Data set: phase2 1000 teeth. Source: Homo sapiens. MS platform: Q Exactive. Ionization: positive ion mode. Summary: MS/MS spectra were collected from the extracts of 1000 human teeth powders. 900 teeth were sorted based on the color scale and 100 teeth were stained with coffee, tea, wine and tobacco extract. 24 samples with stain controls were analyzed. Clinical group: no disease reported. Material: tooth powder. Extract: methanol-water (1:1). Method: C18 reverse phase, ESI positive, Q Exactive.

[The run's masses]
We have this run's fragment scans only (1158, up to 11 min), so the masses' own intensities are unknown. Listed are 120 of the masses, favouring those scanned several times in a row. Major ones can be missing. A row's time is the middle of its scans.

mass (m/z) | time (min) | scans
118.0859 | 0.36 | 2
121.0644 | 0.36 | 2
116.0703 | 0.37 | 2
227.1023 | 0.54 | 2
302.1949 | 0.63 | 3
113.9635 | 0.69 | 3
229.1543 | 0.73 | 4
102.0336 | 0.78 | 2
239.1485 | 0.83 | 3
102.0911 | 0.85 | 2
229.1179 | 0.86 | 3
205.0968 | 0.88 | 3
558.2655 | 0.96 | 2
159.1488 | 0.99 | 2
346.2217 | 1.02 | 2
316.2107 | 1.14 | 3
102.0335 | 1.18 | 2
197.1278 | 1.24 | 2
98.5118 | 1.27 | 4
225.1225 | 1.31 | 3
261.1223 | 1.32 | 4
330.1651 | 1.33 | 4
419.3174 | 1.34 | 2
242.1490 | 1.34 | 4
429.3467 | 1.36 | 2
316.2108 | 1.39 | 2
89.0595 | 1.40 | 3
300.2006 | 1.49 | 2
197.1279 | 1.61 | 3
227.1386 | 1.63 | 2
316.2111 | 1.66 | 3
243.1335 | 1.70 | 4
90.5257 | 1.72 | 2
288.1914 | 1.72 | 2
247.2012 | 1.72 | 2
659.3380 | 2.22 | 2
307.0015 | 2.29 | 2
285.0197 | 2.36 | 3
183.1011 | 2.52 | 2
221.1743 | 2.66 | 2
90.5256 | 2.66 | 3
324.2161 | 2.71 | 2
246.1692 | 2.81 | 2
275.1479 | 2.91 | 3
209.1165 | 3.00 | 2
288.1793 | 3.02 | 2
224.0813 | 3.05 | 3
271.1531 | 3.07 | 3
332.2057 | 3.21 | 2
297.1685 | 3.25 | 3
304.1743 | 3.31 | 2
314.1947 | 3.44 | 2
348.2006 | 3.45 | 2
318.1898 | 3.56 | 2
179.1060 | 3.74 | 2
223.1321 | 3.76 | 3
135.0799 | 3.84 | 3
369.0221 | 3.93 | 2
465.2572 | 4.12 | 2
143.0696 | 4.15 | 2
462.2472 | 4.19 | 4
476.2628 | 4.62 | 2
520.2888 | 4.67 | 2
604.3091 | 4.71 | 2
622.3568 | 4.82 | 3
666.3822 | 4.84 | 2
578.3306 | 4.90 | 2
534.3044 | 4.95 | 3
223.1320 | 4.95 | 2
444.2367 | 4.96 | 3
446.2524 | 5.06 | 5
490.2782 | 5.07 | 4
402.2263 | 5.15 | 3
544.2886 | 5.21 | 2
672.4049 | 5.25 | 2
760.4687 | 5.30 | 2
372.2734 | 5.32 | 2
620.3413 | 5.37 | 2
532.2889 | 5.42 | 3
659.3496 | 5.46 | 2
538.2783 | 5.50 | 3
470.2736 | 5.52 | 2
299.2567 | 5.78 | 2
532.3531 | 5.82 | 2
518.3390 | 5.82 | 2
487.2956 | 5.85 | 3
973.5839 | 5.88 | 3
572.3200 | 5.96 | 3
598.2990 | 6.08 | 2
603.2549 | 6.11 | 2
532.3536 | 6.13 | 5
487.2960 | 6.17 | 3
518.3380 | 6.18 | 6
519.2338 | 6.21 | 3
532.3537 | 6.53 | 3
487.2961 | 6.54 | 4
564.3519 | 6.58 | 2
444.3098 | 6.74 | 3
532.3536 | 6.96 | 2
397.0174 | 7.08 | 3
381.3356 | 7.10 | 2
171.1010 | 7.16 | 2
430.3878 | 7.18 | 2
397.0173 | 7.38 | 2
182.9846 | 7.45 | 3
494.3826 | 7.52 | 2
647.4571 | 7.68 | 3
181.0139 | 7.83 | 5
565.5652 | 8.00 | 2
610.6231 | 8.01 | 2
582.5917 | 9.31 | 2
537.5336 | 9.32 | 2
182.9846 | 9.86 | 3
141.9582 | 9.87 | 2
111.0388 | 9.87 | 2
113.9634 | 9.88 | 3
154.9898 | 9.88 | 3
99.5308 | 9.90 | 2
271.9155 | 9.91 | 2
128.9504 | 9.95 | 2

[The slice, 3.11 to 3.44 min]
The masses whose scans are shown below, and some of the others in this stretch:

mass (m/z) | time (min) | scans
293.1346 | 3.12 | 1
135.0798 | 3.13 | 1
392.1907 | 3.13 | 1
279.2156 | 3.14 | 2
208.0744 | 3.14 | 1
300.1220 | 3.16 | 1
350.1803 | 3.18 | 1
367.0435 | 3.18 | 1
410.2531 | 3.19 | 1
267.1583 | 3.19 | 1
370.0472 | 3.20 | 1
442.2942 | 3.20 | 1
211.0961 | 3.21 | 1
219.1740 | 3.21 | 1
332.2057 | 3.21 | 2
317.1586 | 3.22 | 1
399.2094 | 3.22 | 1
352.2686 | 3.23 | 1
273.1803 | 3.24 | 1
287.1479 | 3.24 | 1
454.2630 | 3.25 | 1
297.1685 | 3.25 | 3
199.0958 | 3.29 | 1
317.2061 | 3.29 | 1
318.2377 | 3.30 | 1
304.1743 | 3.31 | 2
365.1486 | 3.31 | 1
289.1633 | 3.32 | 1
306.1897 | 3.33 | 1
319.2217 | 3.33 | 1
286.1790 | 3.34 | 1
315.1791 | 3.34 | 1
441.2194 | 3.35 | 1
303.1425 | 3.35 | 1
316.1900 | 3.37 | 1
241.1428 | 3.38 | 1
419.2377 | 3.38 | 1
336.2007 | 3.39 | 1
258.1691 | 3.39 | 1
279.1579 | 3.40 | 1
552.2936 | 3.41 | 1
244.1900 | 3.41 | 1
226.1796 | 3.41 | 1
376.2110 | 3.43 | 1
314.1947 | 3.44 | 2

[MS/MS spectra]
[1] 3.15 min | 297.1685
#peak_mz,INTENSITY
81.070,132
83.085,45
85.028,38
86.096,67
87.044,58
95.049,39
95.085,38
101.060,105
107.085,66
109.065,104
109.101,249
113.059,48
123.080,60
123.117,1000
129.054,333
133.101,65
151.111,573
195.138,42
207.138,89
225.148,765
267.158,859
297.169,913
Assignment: Tentative composition C16H25O5+.
Peaks: m/z 81.070 C6H9+; m/z 83.085 C6H11+; m/z 87.044 C4H7O2+; m/z 101.060 C5H9O2+; m/z 107.085 C8H11+; m/z 109.065 C7H9O+; m/z 109.101 C8H13+; m/z 113.059 C6H9O2+; m/z 123.080 C8H11O+; m/z 123.117 C9H15+; m/z 129.054 C6H9O3+; m/z 133.101 C10H13+; m/z 151.111 C10H15O+; m/z 195.138 C12H19O2+; m/z 207.138 C13H19O2+ (loss of C3H6O3); m/z 225.148 C13H21O3+ (loss of C3H4O2); m/z 267.158 C15H23O4+ (loss of CH2O); m/z 297.169 precursor

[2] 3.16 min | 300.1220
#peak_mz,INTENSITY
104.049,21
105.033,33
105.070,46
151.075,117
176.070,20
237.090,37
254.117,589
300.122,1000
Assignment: Likely formula C17H17NO4 ([M+H]+, ion C17H18NO4+). Class: Benzene and substituted derivatives.
Peaks: m/z 105.033 C7H5O+; m/z 105.070 C8H9+; m/z 151.075 C9H11O2+; m/z 237.090 C16H13O2+ (loss of CH5NO2); m/z 254.117 C16H16NO2+ (loss of CH2O2); m/z 300.122 precursor

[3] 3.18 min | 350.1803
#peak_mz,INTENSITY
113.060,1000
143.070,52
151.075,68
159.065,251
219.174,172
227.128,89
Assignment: Candidate ion formulas, none certain: C15H28NO8+ 0.80. If right, neutral C15H24O8, [M+NH4]+. Assuming C15H28NO8+: fragments: 227.128 C12H19O4+, 159.065 C7H11O4+, 151.075 C9H11O2+, 143.070 C7H11O3+, 113.060 C6H9O2+.

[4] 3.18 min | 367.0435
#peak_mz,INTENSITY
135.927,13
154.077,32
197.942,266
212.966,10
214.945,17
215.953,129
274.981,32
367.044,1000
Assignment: Reads as inorganic or metal-containing ion.

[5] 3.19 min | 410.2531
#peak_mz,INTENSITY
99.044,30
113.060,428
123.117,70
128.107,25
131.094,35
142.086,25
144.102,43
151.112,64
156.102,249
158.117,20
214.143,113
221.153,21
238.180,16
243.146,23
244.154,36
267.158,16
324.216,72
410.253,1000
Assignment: Tentative composition C22H36NO6+.
Peaks: m/z 99.044 C5H7O2+; m/z 113.060 C6H9O2+; m/z 123.117 C9H15+; m/z 128.107 C7H14NO+; m/z 142.086 C7H12NO2+; m/z 144.102 C7H14NO2+; m/z 151.112 C10H15O+; m/z 156.102 C8H14NO2+; m/z 158.117 C8H16NO2+; m/z 214.143 C11H20NO3+; m/z 221.153 C14H21O2+; m/z 244.154 C12H22NO4+; m/z 324.216 C18H30NO4+ (loss of C4H6O2); m/z 410.253 precursor

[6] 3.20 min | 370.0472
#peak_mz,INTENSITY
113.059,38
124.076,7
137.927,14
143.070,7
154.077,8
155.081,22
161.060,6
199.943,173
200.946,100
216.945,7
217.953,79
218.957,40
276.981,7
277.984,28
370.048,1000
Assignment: Reads as inorganic or metal-containing ion.

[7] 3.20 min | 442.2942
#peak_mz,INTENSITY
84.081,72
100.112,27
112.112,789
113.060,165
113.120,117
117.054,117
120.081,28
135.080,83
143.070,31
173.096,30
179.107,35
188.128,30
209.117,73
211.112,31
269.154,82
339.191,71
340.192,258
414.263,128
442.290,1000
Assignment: Precursor loses C2H4 to 414.263. Fragments with one fitting formula: 117.054 C5H9O3+, 113.060 C6H9O2+, 112.112 C7H14N+, 84.081 C5H10N+.

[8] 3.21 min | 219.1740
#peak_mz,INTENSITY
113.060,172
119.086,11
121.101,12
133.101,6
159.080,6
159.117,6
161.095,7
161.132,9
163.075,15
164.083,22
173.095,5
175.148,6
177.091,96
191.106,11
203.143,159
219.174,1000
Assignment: Tentative composition C15H23O+.

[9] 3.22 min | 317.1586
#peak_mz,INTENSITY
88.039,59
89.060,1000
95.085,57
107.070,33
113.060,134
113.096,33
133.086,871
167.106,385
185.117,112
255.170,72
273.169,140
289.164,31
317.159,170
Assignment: Tentative composition C15H25O7+.
Peaks: m/z 89.060 C4H9O2+; m/z 95.085 C7H11+; m/z 113.060 C6H9O2+; m/z 133.086 C6H13O3+; m/z 167.106 C10H15O2+; m/z 185.117 C10H17O3+; m/z 273.169 C14H25O5+ (loss of CO2); m/z 317.159 precursor

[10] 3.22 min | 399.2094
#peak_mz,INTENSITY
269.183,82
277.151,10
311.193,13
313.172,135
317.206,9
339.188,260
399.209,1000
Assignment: Likely formula C17H32N2O7 ([M+Na]+, ion C17H32N2NaO7+). Class: Carboxylic acids and derivatives.
Peaks: m/z 269.183 C12H26N2NaO3+; m/z 311.193 C14H28N2NaO4+ (loss of C3H4O3); m/z 313.172 C13H26N2NaO5+ (loss of C4H6O2); m/z 339.188 C15H28N2NaO5+ (loss of C2H4O2); m/z 399.209 precursor

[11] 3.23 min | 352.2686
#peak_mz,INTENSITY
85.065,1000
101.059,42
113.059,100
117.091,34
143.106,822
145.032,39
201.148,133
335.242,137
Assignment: Likely formula C17H34O6 ([M+NH4]+, ion C17H38NO6+). Class: Organooxygen compounds.
Peaks: m/z 85.065 C5H9O+; m/z 101.059 C5H9O2+; m/z 113.059 C6H9O2+; m/z 143.106 C8H15O2+; m/z 335.242 C17H35O6+ (loss of NH3)
Possible structures for C17H34O6 [M+NH4]+ (probability): 44% C=COCC(C)OCC(C)OCC(C)OCC(C)OCC(C)O; 3% C=COC(C)COC(C)COC(C)COC(C)COC(C)CO; 3% CC(O)COC(C)COC(C)COC(C)COCC1CCCO1; 50% something else

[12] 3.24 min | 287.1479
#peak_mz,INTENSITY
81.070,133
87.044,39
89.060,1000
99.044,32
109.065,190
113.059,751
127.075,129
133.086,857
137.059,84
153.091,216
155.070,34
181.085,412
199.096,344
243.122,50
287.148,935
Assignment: Tentative composition C14H23O6+. The call may need more than this one scan.
Peaks: m/z 81.070 C6H9+; m/z 89.060 C4H9O2+; m/z 109.065 C7H9O+; m/z 113.059 C6H9O2+; m/z 127.075 C7H11O2+; m/z 133.086 C6H13O3+; m/z 137.059 C8H9O2+; m/z 153.091 C9H13O2+; m/z 181.085 C10H13O3+; m/z 199.096 C10H15O4+ (loss of C4H8O2); m/z 243.122 C12H19O5+ (loss of C2H4O); m/z 287.148 precursor

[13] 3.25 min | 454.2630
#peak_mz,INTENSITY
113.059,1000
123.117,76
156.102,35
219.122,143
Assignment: Likely formula C20H36O10 ([M+NH4]+, ion C20H40NO10+). Class: Carboxylic acids and derivatives.
Peaks: m/z 113.059 C6H9O2+; m/z 123.117 C9H15+; m/z 219.122 C10H19O5+
Possible structures for C20H36O10 [M+NH4]+ (probability): 24% C=C(C)C(=O)OCCOCCOCCOCCOCCOCCOCCC(=O)OC; 10% C=C(C)C(=O)OCCOCCOCCOCCOCCOCCOCCOC(C)=O; 66% something else

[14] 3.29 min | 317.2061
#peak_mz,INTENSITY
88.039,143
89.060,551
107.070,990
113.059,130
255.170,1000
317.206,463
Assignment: Likely formula C15H28N2O5 ([M+H]+, ion C15H29N2O5+).
Peaks: m/z 88.039 C3H6NO2+; m/z 89.060 C4H9O2+; m/z 107.070 C4H11O3+; m/z 113.059 C6H9O2+; m/z 255.170 C13H23N2O3+ (loss of C2H6O2); m/z 317.206 precursor

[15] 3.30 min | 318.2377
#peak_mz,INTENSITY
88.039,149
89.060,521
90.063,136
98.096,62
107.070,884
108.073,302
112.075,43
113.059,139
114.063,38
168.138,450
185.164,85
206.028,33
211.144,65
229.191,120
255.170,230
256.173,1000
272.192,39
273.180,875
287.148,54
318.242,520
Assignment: Precursor loses C2H7N to 273.180. Fragments with one fitting formula: 168.138 C10H18NO+, 113.059 C6H9O2+, 107.070 C4H11O3+, 98.096 C6H12N+, 89.060 C4H9O2+, 88.039 C3H6NO2+.

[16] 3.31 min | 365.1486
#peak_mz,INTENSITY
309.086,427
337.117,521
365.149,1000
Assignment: Likely formula C21H20N2O4 ([M+H]+, ion C21H21N2O4+).
Peaks: m/z 309.086 C17H13N2O4+ (loss of C4H8); m/z 337.117 C19H17N2O4+ (loss of C2H4); m/z 365.149 precursor
Possible structures for C21H20N2O4 [M+H]+ (probability): 8% CCOC(=O)c1ccc2nc(C)cc(Nc3ccc(C(=O)OC)cc3)c2c1; 3% CCOC(=O)c1ccc(Nc2cc(C)nc3ccc(C(=O)OC)cc23)cc1; 89% something else

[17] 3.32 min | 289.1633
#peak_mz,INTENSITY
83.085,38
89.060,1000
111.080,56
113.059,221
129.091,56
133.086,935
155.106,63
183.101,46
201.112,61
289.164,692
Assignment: Ion formula C14H25O6+; adduct and structure open. This scan alone may not settle the call.
Peaks: m/z 89.060 C4H9O2+; m/z 111.080 C7H11O+; m/z 113.059 C6H9O2+; m/z 129.091 C7H13O2+; m/z 133.086 C6H13O3+; m/z 155.106 C9H15O2+; m/z 183.101 C10H15O3+; m/z 201.112 C10H17O4+ (loss of C4H8O2); m/z 289.164 precursor

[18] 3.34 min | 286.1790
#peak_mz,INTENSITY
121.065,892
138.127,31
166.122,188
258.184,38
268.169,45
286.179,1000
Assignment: Likely formula C18H23NO2 ([M+H]+, ion C18H24NO2+).
Peaks: m/z 121.065 C8H9O+; m/z 166.122 C10H16NO+; m/z 258.184 C17H24NO+ (loss of CO); m/z 268.169 C18H22NO+ (loss of H2O); m/z 286.179 precursor

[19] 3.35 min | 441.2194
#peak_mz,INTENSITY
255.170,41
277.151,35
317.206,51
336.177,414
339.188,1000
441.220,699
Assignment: Likely formula C19H34N2O8 ([M+Na]+, ion C19H34N2NaO8+).
Peaks: m/z 255.170 C13H23N2O3+; m/z 317.206 C15H29N2O5+; m/z 336.177 C16H27NNaO5+; m/z 339.188 C15H28N2NaO5+; m/z 441.220 precursor

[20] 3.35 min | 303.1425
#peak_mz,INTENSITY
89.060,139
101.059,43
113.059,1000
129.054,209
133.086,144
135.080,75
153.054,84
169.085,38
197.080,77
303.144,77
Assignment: Likely formula C14H22O7 ([M+H]+, ion C14H23O7+).
Peaks: m/z 89.060 C4H9O2+; m/z 101.059 C5H9O2+; m/z 113.059 C6H9O2+; m/z 129.054 C6H9O3+; m/z 133.086 C6H13O3+; m/z 135.080 C9H11O+; m/z 153.054 C8H9O3+; m/z 197.080 C10H13O4+; m/z 303.144 precursor

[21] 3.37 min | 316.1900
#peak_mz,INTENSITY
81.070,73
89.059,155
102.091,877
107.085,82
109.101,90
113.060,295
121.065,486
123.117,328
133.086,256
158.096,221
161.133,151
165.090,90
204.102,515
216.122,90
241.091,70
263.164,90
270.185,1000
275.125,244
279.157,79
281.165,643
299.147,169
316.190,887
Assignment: Likely formula C19H25NO3 ([M+H]+, ion C19H26NO3+).
Peaks: m/z 81.070 C6H9+; m/z 102.091 C5H12NO+; m/z 107.085 C8H11+; m/z 109.101 C8H13+; m/z 113.060 C6H9O2+; m/z 121.065 C8H9O+; m/z 123.117 C9H15+; m/z 158.096 C11H12N+; m/z 161.133 C12H17+; m/z 165.090 C10H13O2+; m/z 204.102 C12H14NO2+; m/z 263.164 C16H23O3+ (loss of C3H3N); m/z 270.185 C18H24NO+ (loss of CH2O2); m/z 316.190 precursor
Possible structures for C19H25NO3 [M+H]+ (probability): 17% Mitiglinide, O=C(O)C(CC(=O)N1CC2CCCCC2C1)Cc1ccccc1; 6% CC(C(=O)O)c1ccc(NC(=O)C2CC2C2CCCCC2)cc1; 77% something else

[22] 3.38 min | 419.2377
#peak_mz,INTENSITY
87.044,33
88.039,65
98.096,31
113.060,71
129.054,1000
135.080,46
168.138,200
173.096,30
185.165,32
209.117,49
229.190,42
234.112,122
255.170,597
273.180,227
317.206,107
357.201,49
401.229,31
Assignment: Comes out with scan 19, and the two masses fit one molecule, C19H34N2O8, as [M+Na]+ there and [M+H]+ here. The ion is then C19H35N2O8+.
Peaks: m/z 88.039 C3H6NO2+; m/z 113.060 C6H9O2+; m/z 129.054 C6H9O3+; m/z 135.080 C9H11O+; m/z 168.138 C10H18NO+; m/z 209.117 C12H17O3+; m/z 229.190 C12H25N2O2+; m/z 255.170 C13H23N2O3+; m/z 273.180 C13H25N2O4+; m/z 317.206 C15H29N2O5+; m/z 357.201 C17H29N2O6+ (loss of C2H6O2)

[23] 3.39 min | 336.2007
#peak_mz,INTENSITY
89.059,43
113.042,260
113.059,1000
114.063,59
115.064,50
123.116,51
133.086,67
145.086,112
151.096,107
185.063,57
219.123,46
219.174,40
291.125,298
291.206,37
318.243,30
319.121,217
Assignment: Likely formula C15H26O7 ([M+NH4]+, ion C15H30NO7+).
Peaks: m/z 89.059 C4H9O2+; m/z 113.059 C6H9O2+; m/z 123.116 C9H15+; m/z 133.086 C6H13O3+; m/z 145.086 C7H13O3+; m/z 151.096 C6H15O4+; m/z 219.123 C10H19O5+
Possible structures for C15H26O7 [M+NH4]+ (probability): 23% C=C(C)C(=O)OCCOCCOCCOCCC(=O)OCC; 77% something else

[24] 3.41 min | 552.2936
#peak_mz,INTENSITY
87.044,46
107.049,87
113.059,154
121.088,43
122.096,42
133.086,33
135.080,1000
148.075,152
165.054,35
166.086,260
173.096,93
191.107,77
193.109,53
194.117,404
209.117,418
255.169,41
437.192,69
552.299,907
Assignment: Candidate ion formulas, none certain: C32H42NO7+ 0.73. Assuming C32H42NO7+: assigned ions: 209.117 C12H17O3+, 194.117 C11H16NO2+, 191.107 C12H15O2+, 173.096 C12H13O+, 166.086 C9H12NO2+, 148.075 C9H10NO+, 135.080 C9H11O+, 122.096 C8H12N+, 113.059 C6H9O2+, 107.049 C7H7O+, 87.044 C4H7O2+.

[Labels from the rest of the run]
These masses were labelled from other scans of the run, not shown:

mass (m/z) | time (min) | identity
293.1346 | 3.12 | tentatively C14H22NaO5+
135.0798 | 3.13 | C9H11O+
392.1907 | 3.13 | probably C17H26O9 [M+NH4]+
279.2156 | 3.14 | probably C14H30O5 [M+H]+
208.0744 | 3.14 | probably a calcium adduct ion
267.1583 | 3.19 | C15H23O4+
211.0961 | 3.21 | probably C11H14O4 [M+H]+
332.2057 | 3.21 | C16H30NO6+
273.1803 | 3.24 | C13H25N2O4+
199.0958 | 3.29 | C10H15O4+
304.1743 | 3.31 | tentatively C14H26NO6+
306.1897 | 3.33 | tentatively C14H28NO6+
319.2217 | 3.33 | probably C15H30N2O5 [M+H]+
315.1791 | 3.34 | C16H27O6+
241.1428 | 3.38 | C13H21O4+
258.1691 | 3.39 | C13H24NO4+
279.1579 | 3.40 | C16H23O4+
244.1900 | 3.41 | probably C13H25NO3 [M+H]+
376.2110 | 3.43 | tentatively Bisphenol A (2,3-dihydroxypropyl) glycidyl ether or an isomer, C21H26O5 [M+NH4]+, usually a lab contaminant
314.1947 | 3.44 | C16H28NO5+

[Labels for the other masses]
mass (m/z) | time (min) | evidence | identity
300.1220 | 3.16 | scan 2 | probably C17H17NO4 [M+H]+
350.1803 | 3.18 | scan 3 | unassigned
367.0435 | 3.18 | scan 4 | probably an inorganic or metal-containing ion
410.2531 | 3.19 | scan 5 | tentatively C22H36NO6+
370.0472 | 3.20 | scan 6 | probably an inorganic or metal-containing ion
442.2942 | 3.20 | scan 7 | unassigned
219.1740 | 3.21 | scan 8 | tentatively C15H23O+
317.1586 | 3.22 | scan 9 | tentatively C15H25O7+
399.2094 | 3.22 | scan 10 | probably C17H32N2O7 [M+Na]+
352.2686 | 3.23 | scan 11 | probably C17H34O6 [M+NH4]+
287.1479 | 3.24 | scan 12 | tentatively C14H23O6+
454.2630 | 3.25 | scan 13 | probably C20H36O10 [M+NH4]+
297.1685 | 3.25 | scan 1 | tentatively C16H25O5+
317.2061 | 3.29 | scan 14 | probably C15H28N2O5 [M+H]+
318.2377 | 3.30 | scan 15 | unassigned
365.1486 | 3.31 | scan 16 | probably C21H20N2O4 [M+H]+
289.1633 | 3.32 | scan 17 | probably C14H25O6+
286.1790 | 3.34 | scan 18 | probably C18H23NO2 [M+H]+
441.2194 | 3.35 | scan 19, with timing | probably [M+Na]+ of the molecule that gives 419.2377 (C19H34N2O8)
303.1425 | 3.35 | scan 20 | probably C14H22O7 [M+H]+
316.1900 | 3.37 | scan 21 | probably C19H25NO3 [M+H]+
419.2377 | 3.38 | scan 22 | probably C19H34N2O8 [M+H]+
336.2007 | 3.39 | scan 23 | probably C15H26O7 [M+NH4]+
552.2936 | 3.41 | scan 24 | unassigned
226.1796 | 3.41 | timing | probably [M+H-H2O]+ of the molecule that gives 244.1900 (C13H25NO3)

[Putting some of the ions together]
- At 3.38 min, 2 masses probably come from one molecule, C19H34N2O8: 419.2377 [M+H]+ and 441.2194 [M+Na]+.
- At 3.41 min, 2 masses probably come from one molecule, C13H25NO3: 244.1900 [M+H]+ and 226.1796 [M+H-H2O]+.